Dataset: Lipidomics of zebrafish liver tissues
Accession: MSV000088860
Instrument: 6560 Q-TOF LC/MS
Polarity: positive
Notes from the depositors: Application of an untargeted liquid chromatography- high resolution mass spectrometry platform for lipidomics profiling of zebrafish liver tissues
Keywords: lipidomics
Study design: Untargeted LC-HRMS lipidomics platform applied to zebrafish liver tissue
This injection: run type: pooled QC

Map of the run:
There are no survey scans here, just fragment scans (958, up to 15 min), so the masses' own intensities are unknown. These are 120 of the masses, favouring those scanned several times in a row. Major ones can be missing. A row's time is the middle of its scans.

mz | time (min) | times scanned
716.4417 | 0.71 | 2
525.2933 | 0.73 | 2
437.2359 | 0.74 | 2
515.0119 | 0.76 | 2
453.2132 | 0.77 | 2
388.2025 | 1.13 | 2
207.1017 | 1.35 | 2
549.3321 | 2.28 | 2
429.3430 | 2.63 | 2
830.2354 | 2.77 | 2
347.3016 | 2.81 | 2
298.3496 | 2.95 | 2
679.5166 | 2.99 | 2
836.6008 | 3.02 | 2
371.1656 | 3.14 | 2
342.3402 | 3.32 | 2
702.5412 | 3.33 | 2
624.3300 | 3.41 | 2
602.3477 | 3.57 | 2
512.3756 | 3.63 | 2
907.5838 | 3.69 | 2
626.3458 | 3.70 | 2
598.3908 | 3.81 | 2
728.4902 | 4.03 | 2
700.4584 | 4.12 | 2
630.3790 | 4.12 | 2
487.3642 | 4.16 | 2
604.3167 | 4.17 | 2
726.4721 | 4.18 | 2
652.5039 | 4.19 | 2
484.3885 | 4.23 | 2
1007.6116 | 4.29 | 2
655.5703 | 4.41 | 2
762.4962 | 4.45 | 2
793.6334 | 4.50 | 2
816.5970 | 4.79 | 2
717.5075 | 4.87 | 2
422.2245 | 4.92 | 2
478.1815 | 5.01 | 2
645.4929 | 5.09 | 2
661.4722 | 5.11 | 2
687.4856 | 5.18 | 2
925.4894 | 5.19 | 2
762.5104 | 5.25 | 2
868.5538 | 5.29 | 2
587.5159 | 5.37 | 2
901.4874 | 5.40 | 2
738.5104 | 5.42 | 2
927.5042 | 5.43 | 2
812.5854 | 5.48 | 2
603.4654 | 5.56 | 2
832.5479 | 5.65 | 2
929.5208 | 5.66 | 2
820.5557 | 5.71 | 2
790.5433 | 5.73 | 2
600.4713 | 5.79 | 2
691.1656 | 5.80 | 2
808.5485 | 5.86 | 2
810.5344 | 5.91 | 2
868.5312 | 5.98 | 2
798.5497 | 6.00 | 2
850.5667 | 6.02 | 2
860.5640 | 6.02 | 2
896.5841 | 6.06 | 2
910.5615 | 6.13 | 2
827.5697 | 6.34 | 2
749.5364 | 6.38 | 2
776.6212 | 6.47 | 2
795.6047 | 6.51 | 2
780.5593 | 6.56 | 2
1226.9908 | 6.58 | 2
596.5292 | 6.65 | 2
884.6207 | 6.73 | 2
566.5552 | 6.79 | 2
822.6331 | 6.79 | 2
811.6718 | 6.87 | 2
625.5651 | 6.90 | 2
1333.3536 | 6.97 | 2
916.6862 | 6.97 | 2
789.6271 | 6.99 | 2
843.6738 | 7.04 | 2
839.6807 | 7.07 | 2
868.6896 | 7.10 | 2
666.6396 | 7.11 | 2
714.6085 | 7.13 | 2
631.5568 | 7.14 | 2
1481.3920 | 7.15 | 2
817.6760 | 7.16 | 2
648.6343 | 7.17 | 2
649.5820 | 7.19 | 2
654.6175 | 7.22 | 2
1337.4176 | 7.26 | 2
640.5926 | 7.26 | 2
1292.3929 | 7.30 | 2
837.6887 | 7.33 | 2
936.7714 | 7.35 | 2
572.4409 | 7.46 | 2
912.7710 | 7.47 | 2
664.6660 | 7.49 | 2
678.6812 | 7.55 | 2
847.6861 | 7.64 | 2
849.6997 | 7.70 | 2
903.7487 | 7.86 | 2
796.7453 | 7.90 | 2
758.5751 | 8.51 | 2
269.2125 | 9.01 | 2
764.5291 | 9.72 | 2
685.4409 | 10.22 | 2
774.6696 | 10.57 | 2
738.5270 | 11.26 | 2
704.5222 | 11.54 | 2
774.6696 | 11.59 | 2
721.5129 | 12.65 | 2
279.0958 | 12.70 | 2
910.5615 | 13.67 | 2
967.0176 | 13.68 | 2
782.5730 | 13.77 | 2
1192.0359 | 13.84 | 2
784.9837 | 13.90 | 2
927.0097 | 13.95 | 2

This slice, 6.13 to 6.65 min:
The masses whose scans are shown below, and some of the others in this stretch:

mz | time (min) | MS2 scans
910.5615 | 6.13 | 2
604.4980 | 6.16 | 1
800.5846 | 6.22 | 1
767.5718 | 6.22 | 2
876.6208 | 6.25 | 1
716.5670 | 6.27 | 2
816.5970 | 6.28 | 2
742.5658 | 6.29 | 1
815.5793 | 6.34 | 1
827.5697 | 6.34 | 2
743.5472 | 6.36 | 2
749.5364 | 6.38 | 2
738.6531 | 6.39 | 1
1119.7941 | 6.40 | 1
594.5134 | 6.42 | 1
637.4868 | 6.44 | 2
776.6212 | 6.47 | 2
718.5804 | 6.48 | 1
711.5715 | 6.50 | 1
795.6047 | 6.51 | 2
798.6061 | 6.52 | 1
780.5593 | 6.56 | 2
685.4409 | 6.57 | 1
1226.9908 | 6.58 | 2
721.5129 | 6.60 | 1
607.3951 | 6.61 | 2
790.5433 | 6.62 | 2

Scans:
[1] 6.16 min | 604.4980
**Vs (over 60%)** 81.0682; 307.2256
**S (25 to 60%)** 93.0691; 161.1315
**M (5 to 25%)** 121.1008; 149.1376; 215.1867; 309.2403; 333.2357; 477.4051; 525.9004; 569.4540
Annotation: Tentative composition C37H66NO5+.
Peaks:
  569.4540 = C37H61O4+ loss of H2O + NH3
  309.2403 = C19H33O3+
  307.2256 = C19H31O3+
  161.1315 = C12H17+
  121.1008 = C9H13+
  93.0691 = C7H9+

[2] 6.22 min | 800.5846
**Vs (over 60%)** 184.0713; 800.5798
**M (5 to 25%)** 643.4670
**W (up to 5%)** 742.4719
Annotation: Tentative composition C44H83NO9P+. This scan alone may not settle the call.

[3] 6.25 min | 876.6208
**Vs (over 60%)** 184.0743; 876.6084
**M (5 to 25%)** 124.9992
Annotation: Likely the lipid PC 42:7;O (C50H86NO9P, [M+H]+). Estimated probability 0.86.
Peaks:
  876.6084 = C50H87NO9P+ precursor
  124.9992 = C2H6O4P+

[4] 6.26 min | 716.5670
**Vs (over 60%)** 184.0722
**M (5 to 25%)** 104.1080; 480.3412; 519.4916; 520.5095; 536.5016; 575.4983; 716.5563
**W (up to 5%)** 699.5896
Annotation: Lipid: PC O-32:2 (C40H78NO7P, [M+H]+).
Peaks:
  716.5563 = C40H79NO7P+ precursor
  536.5016 = C34H66NO3+
  520.5095 = C34H66NO2+
  480.3412 = C24H51NO6P+
  184.0722 = C5H15NO4P+

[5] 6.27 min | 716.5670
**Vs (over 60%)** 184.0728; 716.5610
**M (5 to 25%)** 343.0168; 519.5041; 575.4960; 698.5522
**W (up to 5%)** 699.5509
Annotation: ether phosphatidylcholine; PC O-32:2; C40H78NO7P; [M+H]+. Sum composition; the individual chains are not resolved.
Peaks:
  716.5610 = C40H79NO7P+ precursor
  698.5522 = C40H77NO6P+ loss of H2O
  184.0728 = C5H15NO4P+

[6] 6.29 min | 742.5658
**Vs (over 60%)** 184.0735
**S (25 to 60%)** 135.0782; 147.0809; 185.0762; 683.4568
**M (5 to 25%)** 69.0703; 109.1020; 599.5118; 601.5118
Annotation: Fragments with one fitting formula: 109.1020 C8H13+, 69.0703 C5H9+. No formula scored well. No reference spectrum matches.

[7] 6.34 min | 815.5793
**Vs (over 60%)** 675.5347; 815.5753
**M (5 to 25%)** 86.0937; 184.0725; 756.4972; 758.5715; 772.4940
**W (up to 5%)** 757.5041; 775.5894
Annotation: Tentative composition C46H82NNaO7P+. What was isolated is the M+1 isotope of that ion. Estimated probability 0.51.

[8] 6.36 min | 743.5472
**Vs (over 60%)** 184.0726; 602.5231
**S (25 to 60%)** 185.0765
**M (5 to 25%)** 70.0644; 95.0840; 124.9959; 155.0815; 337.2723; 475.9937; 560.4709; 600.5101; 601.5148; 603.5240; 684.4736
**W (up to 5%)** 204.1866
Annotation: The ion is C41H77NO8P+. Estimated probability 0.92. Likely class: Glycerophospholipids. What was isolated is the M+1 isotope of that ion.

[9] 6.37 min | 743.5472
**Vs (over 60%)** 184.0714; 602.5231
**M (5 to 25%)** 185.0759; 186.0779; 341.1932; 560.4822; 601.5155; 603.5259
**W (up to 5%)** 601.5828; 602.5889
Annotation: Tentative composition C41H77NO8P+. What was isolated is the M+1 isotope of that ion.

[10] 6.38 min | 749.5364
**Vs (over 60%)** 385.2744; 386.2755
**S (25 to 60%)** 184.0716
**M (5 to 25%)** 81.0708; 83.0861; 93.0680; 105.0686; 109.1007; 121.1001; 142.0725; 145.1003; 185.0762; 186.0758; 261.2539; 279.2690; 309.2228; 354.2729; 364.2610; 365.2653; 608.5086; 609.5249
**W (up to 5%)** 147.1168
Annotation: Losses from the precursor: C2H8NO4P to 608.5086. Fragments with one fitting formula: 145.1003 C11H13+, 109.1007 C8H13+, 83.0861 C6H11+, 81.0708 C6H9+. No formula scored well. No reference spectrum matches.

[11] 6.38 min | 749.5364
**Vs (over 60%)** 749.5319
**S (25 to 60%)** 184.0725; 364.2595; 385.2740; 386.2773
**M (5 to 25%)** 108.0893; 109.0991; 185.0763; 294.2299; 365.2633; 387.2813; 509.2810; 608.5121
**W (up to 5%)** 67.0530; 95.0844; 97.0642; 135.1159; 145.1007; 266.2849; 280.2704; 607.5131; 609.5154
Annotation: Losses from the precursor: C2H8NO4P to 608.5121. Fragments with one fitting formula: 145.1007 C11H13+, 135.1159 C10H15+. No formula scored well. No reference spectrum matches.

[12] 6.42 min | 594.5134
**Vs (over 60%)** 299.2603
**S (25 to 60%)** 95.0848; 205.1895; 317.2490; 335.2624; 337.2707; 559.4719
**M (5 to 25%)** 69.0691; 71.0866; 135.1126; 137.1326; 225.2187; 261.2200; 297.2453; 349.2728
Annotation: The ion is C36H68NO5+. Estimated probability 1.00. Likely class: Glycerolipids.
Peaks:
  559.4719 = C36H63O4+ loss of H2O + NH3
  349.2728 = C22H37O3+
  317.2490 = C21H33O2+
  299.2603 = C21H33N+•
  297.2453 = C21H31N+•
  261.2200 = C18H29O+
  137.1326 = C10H17+
  95.0848 = C7H11+
  69.0691 = C5H9+

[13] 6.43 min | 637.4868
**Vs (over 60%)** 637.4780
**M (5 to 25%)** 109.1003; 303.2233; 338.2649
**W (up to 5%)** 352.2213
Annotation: The ion is C39H66NaO5+. Another ion of the same compound would help confirm this.

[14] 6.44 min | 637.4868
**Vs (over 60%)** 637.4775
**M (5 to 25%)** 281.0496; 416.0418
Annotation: The ion is C39H66NaO5+. Another ion of the same compound would help confirm this.

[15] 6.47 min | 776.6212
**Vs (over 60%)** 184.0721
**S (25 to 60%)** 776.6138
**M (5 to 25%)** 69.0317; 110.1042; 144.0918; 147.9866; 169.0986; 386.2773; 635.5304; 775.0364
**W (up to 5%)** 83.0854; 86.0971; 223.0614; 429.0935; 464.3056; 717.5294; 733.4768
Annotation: Level 3: PC 35:0 | C43H86NO8P | [M+H]+.
Peaks:
  776.6138 = C43H87NO8P+ precursor
  184.0721 = C5H15NO4P+
  169.0986 = C6H18O3P+
  83.0854 = C6H11+

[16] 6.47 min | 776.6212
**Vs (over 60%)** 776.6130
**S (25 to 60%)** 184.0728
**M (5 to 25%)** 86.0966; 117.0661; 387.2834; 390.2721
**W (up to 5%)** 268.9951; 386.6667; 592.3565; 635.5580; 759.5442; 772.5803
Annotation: Level 3: PC 35:0 | C43H86NO8P | [M+H]+.
Peaks:
  776.6130 = C43H87NO8P+ precursor
  635.5580 = C40H75O5+
  184.0728 = C5H15NO4P+
  86.0966 = C5H12N+

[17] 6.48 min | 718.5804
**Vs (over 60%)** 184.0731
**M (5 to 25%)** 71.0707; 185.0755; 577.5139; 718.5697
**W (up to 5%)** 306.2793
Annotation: ether phosphatidylcholine; PC O-32:1; C40H80NO7P; [M+H]+.
Peaks:
  718.5697 = C40H81NO7P+ precursor
  184.0731 = C5H15NO4P+

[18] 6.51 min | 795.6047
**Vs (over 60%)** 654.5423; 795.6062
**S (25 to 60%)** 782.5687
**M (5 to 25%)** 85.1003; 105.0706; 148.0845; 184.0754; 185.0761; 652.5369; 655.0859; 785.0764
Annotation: Fragments with one fitting formula: 105.0706 C8H9+, 85.1003 C6H13+. No formula scored well. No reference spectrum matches.

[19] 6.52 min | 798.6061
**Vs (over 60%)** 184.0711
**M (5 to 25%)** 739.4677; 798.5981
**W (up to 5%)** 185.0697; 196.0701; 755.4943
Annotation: Comes out with scan 15, and together they fit one molecule, C43H86NO8P, as [M+H]+ there and [M+Na]+ here. From this scan alone: Tentative composition C45H85NO8P+. This scan alone may not settle the call.

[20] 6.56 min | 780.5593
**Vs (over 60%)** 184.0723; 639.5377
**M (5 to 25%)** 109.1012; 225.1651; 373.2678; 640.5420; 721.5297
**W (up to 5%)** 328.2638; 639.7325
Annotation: Tentative composition C44H79NO8P+. This scan alone may not settle the call. Estimated probability 0.61.
Peaks:
  639.5377 = C42H71O4+
  328.2638 = C22H34NO+
  184.0723 = C5H15NO4P+
  109.1012 = C8H13+

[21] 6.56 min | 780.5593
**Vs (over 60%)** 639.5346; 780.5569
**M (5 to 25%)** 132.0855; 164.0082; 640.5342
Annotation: Tentative composition C44H79NO8P+. Estimated probability 0.85. Likely class: Glycerophospholipids.
Peaks:
  780.5569 = C44H79NO8P+ precursor
  639.5346 = C42H71O4+

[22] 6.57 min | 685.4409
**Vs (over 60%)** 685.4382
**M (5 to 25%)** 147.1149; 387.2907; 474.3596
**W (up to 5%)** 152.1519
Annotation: The ion is C42H63NaO4P+. Estimated probability 0.92. Likely class: Organic phosphoric acids and derivatives. Another ion of the same compound would help confirm this.

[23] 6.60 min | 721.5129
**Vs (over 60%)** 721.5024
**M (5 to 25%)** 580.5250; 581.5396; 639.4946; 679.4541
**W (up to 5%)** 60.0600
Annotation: Tentative composition C44H70N2O4P+. Another ion of the same compound would help confirm this.

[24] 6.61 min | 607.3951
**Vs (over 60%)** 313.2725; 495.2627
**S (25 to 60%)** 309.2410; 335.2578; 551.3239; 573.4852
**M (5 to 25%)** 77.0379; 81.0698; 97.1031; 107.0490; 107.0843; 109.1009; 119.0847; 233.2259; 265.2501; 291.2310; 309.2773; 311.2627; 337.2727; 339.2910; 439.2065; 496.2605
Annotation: Tentative composition C38H56O4P+. This spectrum alone may not be enough to confirm it.

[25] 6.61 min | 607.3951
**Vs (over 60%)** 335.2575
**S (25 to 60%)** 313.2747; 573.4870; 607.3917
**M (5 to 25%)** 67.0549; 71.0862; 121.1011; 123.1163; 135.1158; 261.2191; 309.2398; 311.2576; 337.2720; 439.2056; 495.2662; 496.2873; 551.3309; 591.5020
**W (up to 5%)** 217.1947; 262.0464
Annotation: Fragments with one fitting formula: 123.1163 C9H15+, 121.1011 C9H13+, 71.0862 C5H11+, 67.0549 C5H7+. No formula scored well. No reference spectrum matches.

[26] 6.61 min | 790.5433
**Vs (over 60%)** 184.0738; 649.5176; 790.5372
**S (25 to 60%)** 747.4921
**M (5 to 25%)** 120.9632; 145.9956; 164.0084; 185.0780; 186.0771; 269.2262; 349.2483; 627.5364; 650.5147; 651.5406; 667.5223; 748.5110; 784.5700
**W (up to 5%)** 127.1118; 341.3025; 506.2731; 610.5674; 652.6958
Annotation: Tentative composition C45H77NO8P+. This scan alone may not settle the call. Estimated probability 0.72.
Peaks:
  790.5372 = C45H77NO8P+ precursor
  747.4921 = C43H72O8P+ loss of C2H5N
  667.5223 = C43H72O3P+
  649.5176 = C43H69O4+
  349.2483 = C18H38O4P+
  341.3025 = C21H41O3+
  269.2262 = C20H29+
  184.0738 = C5H15NO4P+
  127.1118 = C8H15O+

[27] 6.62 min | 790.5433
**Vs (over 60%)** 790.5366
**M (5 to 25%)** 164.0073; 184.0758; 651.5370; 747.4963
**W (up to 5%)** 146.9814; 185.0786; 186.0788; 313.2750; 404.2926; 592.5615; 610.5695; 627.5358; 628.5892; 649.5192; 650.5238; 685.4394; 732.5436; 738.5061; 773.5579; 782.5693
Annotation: Tentative composition C45H77NO8P+. Estimated probability 0.82.
Peaks:
  790.5366 = C45H77NO8P+ precursor
  747.4963 = C43H72O8P+ loss of C2H5N
  738.5061 = C41H73NO8P+ loss of C4H4
  651.5370 = C43H71O4+
  649.5192 = C43H69O4+
  627.5358 = C41H71O4+
  610.5695 = C42H74O2+•
  313.2750 = C19H37O3+
  184.0758 = C12H10NO+

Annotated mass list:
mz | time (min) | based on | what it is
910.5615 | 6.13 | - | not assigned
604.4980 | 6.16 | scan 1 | tentatively C37H66NO5+
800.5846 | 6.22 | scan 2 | tentatively C44H83NO9P+
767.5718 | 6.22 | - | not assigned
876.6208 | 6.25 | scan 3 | likely PC 42:7;O, C50H86NO9P [M+H]+
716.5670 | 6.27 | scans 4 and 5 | PC O-32:2, C40H78NO7P [M+H]+
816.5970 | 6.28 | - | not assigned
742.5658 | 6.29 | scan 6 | not assigned
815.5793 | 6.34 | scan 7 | perhaps an isotope peak of C46H82NNaO7P+
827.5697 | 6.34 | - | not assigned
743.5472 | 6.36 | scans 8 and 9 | perhaps an isotope peak of C41H77NO8P+
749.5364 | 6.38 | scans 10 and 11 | not assigned
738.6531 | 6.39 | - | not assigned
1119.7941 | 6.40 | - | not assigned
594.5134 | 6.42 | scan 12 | C36H68NO5+
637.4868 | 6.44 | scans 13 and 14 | probably C39H66NaO5+
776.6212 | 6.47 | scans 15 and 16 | PC 35:0, C43H86NO8P [M+H]+
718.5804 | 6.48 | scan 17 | PC O-32:1, C40H80NO7P [M+H]+
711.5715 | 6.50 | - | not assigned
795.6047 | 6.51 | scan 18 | not assigned
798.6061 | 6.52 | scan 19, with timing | tentatively C45H85NO8P+, though it may just be [M+Na]+ of the molecule that gives 776.6212 (PC 35:0)
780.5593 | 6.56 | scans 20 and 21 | tentatively C44H79NO8P+
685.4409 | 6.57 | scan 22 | probably C42H63NaO4P+
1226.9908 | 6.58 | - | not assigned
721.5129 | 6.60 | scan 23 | tentatively C44H70N2O4P+
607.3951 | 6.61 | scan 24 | tentatively C38H56O4P+
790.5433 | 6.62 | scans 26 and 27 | tentatively C45H77NO8P+